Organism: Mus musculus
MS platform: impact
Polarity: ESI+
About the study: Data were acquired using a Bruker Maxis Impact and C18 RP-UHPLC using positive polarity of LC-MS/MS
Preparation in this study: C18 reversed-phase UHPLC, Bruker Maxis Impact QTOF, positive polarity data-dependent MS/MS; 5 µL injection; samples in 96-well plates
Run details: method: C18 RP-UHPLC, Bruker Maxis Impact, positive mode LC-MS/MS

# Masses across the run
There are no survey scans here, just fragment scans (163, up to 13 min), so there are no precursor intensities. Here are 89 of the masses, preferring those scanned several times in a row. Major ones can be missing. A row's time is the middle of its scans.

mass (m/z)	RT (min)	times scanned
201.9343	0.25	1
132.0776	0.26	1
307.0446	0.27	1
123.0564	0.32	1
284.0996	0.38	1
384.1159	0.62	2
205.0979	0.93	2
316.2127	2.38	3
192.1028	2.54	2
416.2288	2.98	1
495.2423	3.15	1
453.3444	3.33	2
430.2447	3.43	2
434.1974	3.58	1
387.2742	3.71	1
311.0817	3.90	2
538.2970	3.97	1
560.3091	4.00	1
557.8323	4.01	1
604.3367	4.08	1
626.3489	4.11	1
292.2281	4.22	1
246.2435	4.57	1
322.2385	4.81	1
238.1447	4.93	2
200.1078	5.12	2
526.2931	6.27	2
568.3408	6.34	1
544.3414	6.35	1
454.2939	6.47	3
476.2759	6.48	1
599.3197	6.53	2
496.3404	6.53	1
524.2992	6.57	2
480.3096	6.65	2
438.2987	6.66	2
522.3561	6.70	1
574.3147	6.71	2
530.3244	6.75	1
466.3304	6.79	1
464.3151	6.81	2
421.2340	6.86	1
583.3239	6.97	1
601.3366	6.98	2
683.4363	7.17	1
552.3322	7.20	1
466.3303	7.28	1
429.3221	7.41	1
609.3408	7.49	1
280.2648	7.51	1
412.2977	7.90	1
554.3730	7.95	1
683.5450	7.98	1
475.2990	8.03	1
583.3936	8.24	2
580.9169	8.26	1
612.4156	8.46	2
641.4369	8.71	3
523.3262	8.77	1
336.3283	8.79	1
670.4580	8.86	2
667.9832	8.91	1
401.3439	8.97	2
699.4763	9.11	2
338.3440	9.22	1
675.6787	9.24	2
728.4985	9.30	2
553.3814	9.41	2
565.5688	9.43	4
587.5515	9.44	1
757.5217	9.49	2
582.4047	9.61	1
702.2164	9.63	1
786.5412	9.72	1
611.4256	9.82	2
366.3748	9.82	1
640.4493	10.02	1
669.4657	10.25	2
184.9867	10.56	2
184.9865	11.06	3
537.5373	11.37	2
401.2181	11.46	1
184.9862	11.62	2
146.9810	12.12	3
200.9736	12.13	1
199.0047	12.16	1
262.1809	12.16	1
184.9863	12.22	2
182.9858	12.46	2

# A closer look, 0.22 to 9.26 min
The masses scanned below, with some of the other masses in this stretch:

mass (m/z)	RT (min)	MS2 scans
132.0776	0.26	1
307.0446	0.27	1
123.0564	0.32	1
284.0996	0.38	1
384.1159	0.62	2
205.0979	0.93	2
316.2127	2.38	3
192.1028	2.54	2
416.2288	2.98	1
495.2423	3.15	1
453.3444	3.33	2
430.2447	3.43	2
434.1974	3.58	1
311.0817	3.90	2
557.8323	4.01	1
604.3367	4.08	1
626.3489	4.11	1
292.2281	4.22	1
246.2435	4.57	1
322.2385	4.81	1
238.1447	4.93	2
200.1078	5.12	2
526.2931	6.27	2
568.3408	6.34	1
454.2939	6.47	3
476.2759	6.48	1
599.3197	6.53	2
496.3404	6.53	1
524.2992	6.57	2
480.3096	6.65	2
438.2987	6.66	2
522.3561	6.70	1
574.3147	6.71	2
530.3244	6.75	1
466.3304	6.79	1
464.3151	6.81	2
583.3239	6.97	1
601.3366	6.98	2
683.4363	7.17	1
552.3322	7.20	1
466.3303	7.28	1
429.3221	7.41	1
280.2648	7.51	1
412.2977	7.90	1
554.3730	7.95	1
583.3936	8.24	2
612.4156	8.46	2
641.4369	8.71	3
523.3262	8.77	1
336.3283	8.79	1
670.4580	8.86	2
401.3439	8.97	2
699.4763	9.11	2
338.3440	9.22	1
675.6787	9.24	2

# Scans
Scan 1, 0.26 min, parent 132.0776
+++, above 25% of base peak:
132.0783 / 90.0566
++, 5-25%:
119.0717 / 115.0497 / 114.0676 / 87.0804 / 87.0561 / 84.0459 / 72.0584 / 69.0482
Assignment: Ion formula C4H10N3O2+; adduct and structure open. A better scan would help confirm this.

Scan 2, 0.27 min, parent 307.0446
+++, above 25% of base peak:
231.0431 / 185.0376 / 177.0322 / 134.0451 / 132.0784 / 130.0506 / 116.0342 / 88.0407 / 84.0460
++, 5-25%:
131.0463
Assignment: Small ions: 130.0506 C5H8NO3+, 116.0342 C4H6NO3+, 88.0407 C3H6NO2+.

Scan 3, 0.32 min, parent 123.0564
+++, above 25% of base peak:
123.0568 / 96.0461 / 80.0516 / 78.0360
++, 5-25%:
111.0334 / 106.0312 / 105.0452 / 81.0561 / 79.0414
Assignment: Ion formula probably C6H7N2O+. This spectrum alone may not be enough to confirm it. Some main peaks are unassigned, so the spectrum may be mixed.

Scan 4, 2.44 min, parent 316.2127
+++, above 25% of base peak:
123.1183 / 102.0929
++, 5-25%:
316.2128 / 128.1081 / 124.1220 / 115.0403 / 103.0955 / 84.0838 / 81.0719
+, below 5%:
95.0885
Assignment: Ion formula C16H30NO5+; adduct and structure open. A better scan would help confirm this. Some main peaks are unassigned, so the spectrum may be mixed.

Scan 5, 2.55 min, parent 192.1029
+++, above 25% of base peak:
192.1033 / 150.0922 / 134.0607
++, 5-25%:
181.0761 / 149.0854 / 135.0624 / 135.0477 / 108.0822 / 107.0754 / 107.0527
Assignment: Ion formula C11H14NO2+; adduct and structure open. A better scan would help confirm this.
Annotated peaks: 108.0822 = C7H10N+ loss of C4H4O2 | 134.0607 = C8H8NO+ loss of C3H6O | 150.0922 = C9H12NO+ loss of C2H2O | 192.1033 = C11H14NO2+ precursor

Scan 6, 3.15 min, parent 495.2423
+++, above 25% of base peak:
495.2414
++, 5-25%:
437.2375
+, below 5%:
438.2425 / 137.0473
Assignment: Ion formula probably C20H40NaO12+. A better scan would help confirm this.
Annotated peaks: 437.2375 = C18H38NaO10+ loss of C2H2O2 | 495.2414 = C20H40NaO12+ precursor

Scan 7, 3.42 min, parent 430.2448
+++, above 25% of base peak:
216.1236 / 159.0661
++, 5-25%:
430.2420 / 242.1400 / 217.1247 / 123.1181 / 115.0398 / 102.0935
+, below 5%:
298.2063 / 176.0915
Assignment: Likely COC(=O)CCC(=O)OCCN1C(C)(C)CC(OC(=O)CCC(=O)OC)CC1(C)C (C21H35NO8, [M+H]+). Likely class: Carboxylic acids and derivatives.
Possible structures for C21H35NO8 [M+H]+ (probability): COC(=O)CCC(=O)OCCN1C(C)(C)CC(OC(=O)CCC(=O)OC)CC1(C)C: 78% | none of these: 22%
Annotated peaks: 115.0398 = C5H7O3+ from *C(=O)CCC(=O)OC | 123.1181 = C9H15+ | 159.0661 = C7H11O4+ from *CCOC(=O)CCC(=O)OC | 216.1236 = C10H18NO4+ | 242.1400 = C12H20NO4+ | 430.2420 = C21H36NO8+ precursor

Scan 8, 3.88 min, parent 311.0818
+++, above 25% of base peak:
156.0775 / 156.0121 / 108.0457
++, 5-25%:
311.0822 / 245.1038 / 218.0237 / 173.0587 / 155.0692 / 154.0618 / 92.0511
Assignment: Likely Sulfadimethoxine, COc1cc(NS(=O)(=O)c2ccc(N)cc2)nc(OC)n1 (C12H14N4O4S, [M+H]+). Likely class: Benzene and substituted derivatives.
Possible structures for C12H14N4O4S [M+H]+ (probability): Sulfadimethoxine, COc1cc(NS(=O)(=O)c2ccc(N)cc2)nc(OC)n1: 79% | sulphamoprine, COc1cc(OC)nc(NS(=O)(=O)c2ccc(N)cc2)n1: 9% | Sulfadoxine, COc1ncnc(NS(=O)(=O)c2ccc(N)cc2)c1OC: 5% | none of these: 7%
Annotated peaks: 108.0457 = C6H6NO+ | 154.0618 = C6H8N3O2+ from *Nc1cc(OC)nc(OC)n1 | 156.0121 = C6H6NO2S+ from *S(=O)(=O)c1ccc(N)cc1 | 156.0775 = C6H10N3O2+ from *Nc1cc(OC)nc(OC)n1 | 218.0237 = C6H8N3O4S+ from *S(=O)(=O)Nc1cc(OC)nc(OC)n1 | 245.1038 = C12H13N4O2+ loss of H2O2S | 311.0822 = C12H15N4O4S+ precursor

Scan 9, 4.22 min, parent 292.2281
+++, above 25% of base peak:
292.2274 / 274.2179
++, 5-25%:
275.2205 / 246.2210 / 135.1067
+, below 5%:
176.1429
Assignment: C18H30NO2+; most likely C18H29NO2 as [M+H]+. No structure assigned.
Possible structures for C18H29NO2 [M+H]+ (probability): 2-amino-1-(4-hydroxyphenyl)dodecan-1-one, CCCCCCCCCCC(N)C(=O)c1ccc(O)cc1: 11% | CC12CCC3C(CCC4NC(=O)CCC43C)C1CCC2O: 5% | CC12CCC3C(CCC4C(=O)NCCC43C)C1CCC2O: 4% | none of these: 80%
Annotated peaks: 274.2179 = C18H28NO+ loss of H2O | 292.2274 = C18H30NO2+ precursor

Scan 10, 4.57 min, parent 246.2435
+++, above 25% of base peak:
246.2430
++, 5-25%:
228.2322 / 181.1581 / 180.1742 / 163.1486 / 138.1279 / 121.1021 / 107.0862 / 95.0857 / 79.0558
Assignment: Ion formula C14H32NO2+; adduct and structure open. A better scan would help confirm this.

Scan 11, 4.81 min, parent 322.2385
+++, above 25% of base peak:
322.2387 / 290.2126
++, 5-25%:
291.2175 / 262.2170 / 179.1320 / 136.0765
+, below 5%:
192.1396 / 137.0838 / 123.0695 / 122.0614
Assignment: [M+H]+ of C19H31NO3; a weak lead is methyl 12-(5-hydroxy-6-methyl-2-pyridinyl)dodecanoate, COC(=O)CCCCCCCCCCCc1ccc(O)c(C)n1 or something close to it.
Possible structures for C19H31NO3 [M+H]+ (probability): methyl 12-(5-hydroxy-6-methyl-2-pyridinyl)dodecanoate, COC(=O)CCCCCCCCCCCc1ccc(O)c(C)n1: 27% | none of these: 73%
Annotated peaks: 122.0614 = C7H8NO+ | 136.0765 = C8H10NO+ | 179.1320 = C11H17NO+• | 192.1396 = C12H18NO+ | 262.2170 = C17H28NO+ loss of C2H4O2 | 290.2126 = C18H28NO2+ loss of CH4O | 322.2387 = C19H32NO3+ precursor

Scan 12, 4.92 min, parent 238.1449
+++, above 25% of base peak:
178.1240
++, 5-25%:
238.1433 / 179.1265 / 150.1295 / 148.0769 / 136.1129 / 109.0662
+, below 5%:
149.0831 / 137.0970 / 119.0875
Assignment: C13H20NO3+; most likely C13H19NO3 as [M+H]+. No structure assigned.
Annotated peaks: 109.0662 = C7H9O+ | 136.1129 = C9H14N+ | 137.0970 = C9H13O+ | 148.0769 = C9H10NO+ loss of C4H10O2 | 150.1295 = C10H16N+ loss of C3H4O3 | 178.1240 = C11H16NO+ loss of C2H4O2 | 238.1433 = C13H20NO3+ precursor

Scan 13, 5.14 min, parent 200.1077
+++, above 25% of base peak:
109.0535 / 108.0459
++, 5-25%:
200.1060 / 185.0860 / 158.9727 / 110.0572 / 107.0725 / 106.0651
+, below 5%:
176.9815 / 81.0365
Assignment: [M+H]+ of C13H13NO; a weak lead is 3-(4-methylanilino)phenol, Cc1ccc(Nc2cccc(O)c2)cc1 or something close to it. Likely class: Benzene and substituted derivatives.
Annotated peaks: 106.0651 = C7H8N+ loss of C6H6O | 108.0459 = C6H6NO+ loss of C7H8 | 109.0535 = C6H7NO+• | 200.1060 = C13H14NO+ precursor

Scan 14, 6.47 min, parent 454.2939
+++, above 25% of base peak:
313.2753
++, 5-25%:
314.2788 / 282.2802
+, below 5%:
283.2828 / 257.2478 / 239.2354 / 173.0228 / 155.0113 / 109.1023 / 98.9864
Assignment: LPE 16:0, C21H44NO7P, [M+H]+; lysophosphatidylethanolamine by its class-specific fragments. Branching and the place of the chain on the backbone are not determined.
Annotated peaks: 155.0113 = C3H8O5P+ | 282.2802 = C18H36NO+ | 313.2753 = C19H37O3+

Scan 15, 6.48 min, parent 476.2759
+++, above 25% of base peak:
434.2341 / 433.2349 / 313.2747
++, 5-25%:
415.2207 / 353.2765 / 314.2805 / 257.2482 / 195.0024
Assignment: Appears at about the same time as scan 14, and together they fit one molecule, C21H44NO7P, as [M+H]+ there and [M+Na]+ here. Tentatively the lipid LPE 16:0 (C21H44NO7P, [M+Na]+).
Annotated peaks: 257.2482 = C16H33O2+ | 313.2747 = C19H37O3+ | 433.2349 = C19H39NaO7P+ loss of C2H5N

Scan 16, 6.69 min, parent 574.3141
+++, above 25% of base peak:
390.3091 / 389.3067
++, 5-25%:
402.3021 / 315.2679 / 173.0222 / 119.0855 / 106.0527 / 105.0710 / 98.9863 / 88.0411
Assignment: Ion formula C28H49NO9P+; adduct and structure open. Likely class: Glycerophospholipids.
Annotated peaks: 105.0710 = C8H9+ | 119.0855 = C9H11+ | 173.0222 = C3H10O6P+ | 389.3067 = C25H41O3+ | 402.3021 = C25H40NO3+

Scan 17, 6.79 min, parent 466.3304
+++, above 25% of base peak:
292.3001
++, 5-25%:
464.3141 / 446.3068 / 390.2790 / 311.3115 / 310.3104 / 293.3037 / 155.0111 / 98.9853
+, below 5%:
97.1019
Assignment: Probably LPE O-18:1, C23H48NO6P, as [M+H]+.
Annotated peaks: 98.9853 = H4O4P+ | 155.0111 = C3H8O5P+ | 292.3001 = C20H38N+ | 310.3104 = C20H40NO+ | 390.2790 = C20H41NO4P+ loss of C3H8O2

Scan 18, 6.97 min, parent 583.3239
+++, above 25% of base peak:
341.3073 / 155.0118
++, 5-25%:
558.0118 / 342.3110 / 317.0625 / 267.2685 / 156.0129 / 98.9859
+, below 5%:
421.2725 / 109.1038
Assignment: Probably LPI 18:0, C27H53O12P, as [M+H-H2O]+.
Annotated peaks: 155.0118 = C3H8O5P+ | 267.2685 = C18H35O+ | 341.3073 = C21H41O3+ | 421.2725 = C21H42O6P+

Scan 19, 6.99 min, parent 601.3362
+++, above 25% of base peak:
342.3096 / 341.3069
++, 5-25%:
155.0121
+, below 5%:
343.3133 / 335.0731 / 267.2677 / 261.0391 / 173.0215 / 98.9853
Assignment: Appears at about the same time as scan 18, and the two masses fit one molecule, C27H53O12P, as [M+H-H2O]+ there and [M+H]+ here. Probably LPI 18:0, C27H53O12P, as [M+H]+.
Annotated peaks: 98.9853 = H4O4P+ | 155.0121 = C3H8O5P+ | 173.0215 = C3H10O6P+ | 341.3069 = C21H41O3+

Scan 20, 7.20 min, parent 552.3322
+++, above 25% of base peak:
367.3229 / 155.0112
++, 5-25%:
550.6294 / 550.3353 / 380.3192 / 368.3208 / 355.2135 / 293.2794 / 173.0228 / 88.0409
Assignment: Tentatively the lipid LPS 20:1 (C26H50NO9P, [M+H]+).
Annotated peaks: 155.0112 = C3H8O5P+ | 173.0228 = C3H10O6P+ | 355.2135 = C19H31O6+ | 367.3229 = C23H43O3+ | 380.3192 = C23H42NO3+

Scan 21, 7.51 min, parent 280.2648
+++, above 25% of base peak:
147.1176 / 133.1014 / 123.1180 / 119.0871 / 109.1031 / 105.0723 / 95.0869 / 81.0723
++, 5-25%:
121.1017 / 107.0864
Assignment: Tentatively the lipid FA 18:2 amide (C18H33NO, [M+H]+).
Annotated peaks: 95.0869 = C7H11+ | 107.0864 = C8H11+ | 119.0871 = C9H11+ | 121.1017 = C9H13+ | 123.1180 = C9H15+ | 133.1014 = C10H13+ | 147.1176 = C11H15+

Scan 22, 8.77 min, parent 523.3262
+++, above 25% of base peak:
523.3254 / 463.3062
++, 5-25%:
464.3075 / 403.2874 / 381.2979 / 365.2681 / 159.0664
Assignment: [M+Na]+ of C27H48O8; a weak lead is 2,3-diacetyloxypropyl 12-acetyloxyoctadecanoate, CCCCCCC(CCCCCCCCCCC(=O)OCC(COC(C)=O)OC(C)=O)OC(C)=O or something close to it.
Possible structures for C27H48O8 [M+Na]+ (probability): 2,3-diacetyloxypropyl 12-acetyloxyoctadecanoate, CCCCCCC(CCCCCCCCCCC(=O)OCC(COC(C)=O)OC(C)=O)OC(C)=O: 37% | 1,3-diacetyloxypropan-2-yl 12-acetyloxyoctadecanoate, CCCCCCC(CCCCCCCCCCC(=O)OC(COC(C)=O)COC(C)=O)OC(C)=O: 7% | CCCCCCCC(CCCCCCCCCC(=O)OCC(COC(C)=O)OC(C)=O)OC(C)=O: 6% | 2,3-diacetyloxypropyl 3-acetyloxyoctadecanoate, CCCCCCCCCCCCCCCC(CC(=O)OCC(COC(C)=O)OC(C)=O)OC(C)=O: 3% | none of these: 47%
Annotated peaks: 159.0664 = C7H11O4+ | 365.2681 = C20H38NaO4+ | 381.2979 = C21H42NaO4+ | 403.2874 = C25H39O4+ | 463.3062 = C25H44NaO6+ loss of C2H4O2 | 523.3254 = C27H48NaO8+ precursor

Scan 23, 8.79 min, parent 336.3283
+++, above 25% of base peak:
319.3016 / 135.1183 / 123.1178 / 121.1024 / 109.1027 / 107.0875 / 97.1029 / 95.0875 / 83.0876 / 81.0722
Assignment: Ion formula C22H42NO+; adduct and structure open. A better scan would help confirm this. Some main peaks are unassigned, so the spectrum may be mixed.

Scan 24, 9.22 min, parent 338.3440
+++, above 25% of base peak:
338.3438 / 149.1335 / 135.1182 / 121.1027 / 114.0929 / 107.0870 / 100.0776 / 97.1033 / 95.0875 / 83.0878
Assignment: C22H44NO+; most likely C22H43NO as [M+H]+. No structure assigned.
Annotated peaks: 107.0870 = C8H11+ | 114.0929 = C6H12NO+ | 121.1027 = C9H13+ | 135.1182 = C10H15+ | 149.1335 = C11H17+ | 338.3438 = C22H44NO+ precursor

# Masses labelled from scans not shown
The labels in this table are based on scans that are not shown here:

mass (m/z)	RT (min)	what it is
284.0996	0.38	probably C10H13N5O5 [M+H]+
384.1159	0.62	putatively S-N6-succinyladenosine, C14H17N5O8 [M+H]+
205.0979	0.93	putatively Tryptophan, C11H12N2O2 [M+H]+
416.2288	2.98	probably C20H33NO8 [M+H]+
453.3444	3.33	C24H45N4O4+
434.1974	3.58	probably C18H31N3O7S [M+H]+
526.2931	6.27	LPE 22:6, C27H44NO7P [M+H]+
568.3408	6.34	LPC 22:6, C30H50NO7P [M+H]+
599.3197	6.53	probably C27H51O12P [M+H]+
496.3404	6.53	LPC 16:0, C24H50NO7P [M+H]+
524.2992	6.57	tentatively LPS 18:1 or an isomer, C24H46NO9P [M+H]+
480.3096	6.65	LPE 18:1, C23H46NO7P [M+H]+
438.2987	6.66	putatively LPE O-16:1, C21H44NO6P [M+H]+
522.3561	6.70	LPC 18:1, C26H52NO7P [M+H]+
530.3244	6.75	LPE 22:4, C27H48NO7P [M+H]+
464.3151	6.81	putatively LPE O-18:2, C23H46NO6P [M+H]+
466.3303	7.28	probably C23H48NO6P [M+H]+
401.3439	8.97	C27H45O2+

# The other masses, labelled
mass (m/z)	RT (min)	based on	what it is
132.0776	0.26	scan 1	probably C4H10N3O2+
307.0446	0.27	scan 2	unknown
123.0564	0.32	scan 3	tentatively C6H7N2O+ (the spectrum may be mixed)
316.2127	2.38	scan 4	probably C16H30NO5+ (the spectrum may be mixed)
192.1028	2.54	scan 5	probably C11H14NO2+
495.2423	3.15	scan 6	tentatively C20H40NaO12+
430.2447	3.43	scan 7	likely COC(=O)CCC(=O)OCCN1C(C)(C)CC(OC(=O)CCC(=O)OC)CC1(C)C, C21H35NO8 [M+H]+, usually a lab contaminant
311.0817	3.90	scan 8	likely Sulfadimethoxine, C12H14N4O4S [M+H]+, often an added standard
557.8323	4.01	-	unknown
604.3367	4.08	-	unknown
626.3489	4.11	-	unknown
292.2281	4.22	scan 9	probably C18H29NO2 [M+H]+
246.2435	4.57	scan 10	probably C14H32NO2+
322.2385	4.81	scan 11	tentatively methyl 12-(5-hydroxy-6-methyl-2-pyridinyl)dodecanoate or an isomer, C19H31NO3 [M+H]+
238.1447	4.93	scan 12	probably C13H19NO3 [M+H]+
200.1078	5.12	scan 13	tentatively 3-(4-methylanilino)phenol or an isomer, C13H13NO [M+H]+
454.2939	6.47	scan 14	LPE 16:0, C21H44NO7P [M+H]+
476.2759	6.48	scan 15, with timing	probably [M+Na]+ of the molecule that gives 454.2939 (LPE 16:0)
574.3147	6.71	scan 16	C28H49NO9P+
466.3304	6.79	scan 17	likely LPE O-18:1, C23H48NO6P [M+H]+
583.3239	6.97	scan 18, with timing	probably [M+H-H2O]+ of the molecule that gives 601.3366 (likely LPI 18:0)
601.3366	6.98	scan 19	likely LPI 18:0, C27H53O12P [M+H]+
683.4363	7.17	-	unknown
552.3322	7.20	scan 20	tentatively LPS 20:1, C26H50NO9P [M+H]+
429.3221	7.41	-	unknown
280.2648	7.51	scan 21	tentatively FA 18:2 amide, C18H33NO [M+H]+
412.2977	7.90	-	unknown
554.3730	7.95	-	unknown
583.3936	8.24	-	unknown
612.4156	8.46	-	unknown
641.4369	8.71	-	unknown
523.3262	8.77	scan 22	tentatively 2,3-diacetyloxypropyl 12-acetyloxyoctadecanoate or an isomer, C27H48O8 [M+Na]+
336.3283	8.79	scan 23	probably C22H42NO+ (the spectrum may be mixed)
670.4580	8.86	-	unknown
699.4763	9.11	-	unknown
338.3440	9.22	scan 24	probably C22H43NO [M+H]+
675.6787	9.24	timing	probably [2M+H]+ of the molecule that gives 338.3440 (C22H43NO)

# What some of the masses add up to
- At 6.47 min, 2 masses probably come from one molecule, LPE 16:0 (C21H44NO7P): 454.2939 [M+H]+ and 476.2759 [M+Na]+.
- At 6.98 min, 2 masses probably come from one molecule, likely LPI 18:0 (C27H53O12P): 601.3366 [M+H]+ and 583.3239 [M+H-H2O]+.
- At 9.22 min, 2 masses probably come from one molecule, C22H43NO: 338.3440 [M+H]+ and 675.6787 [2M+H]+.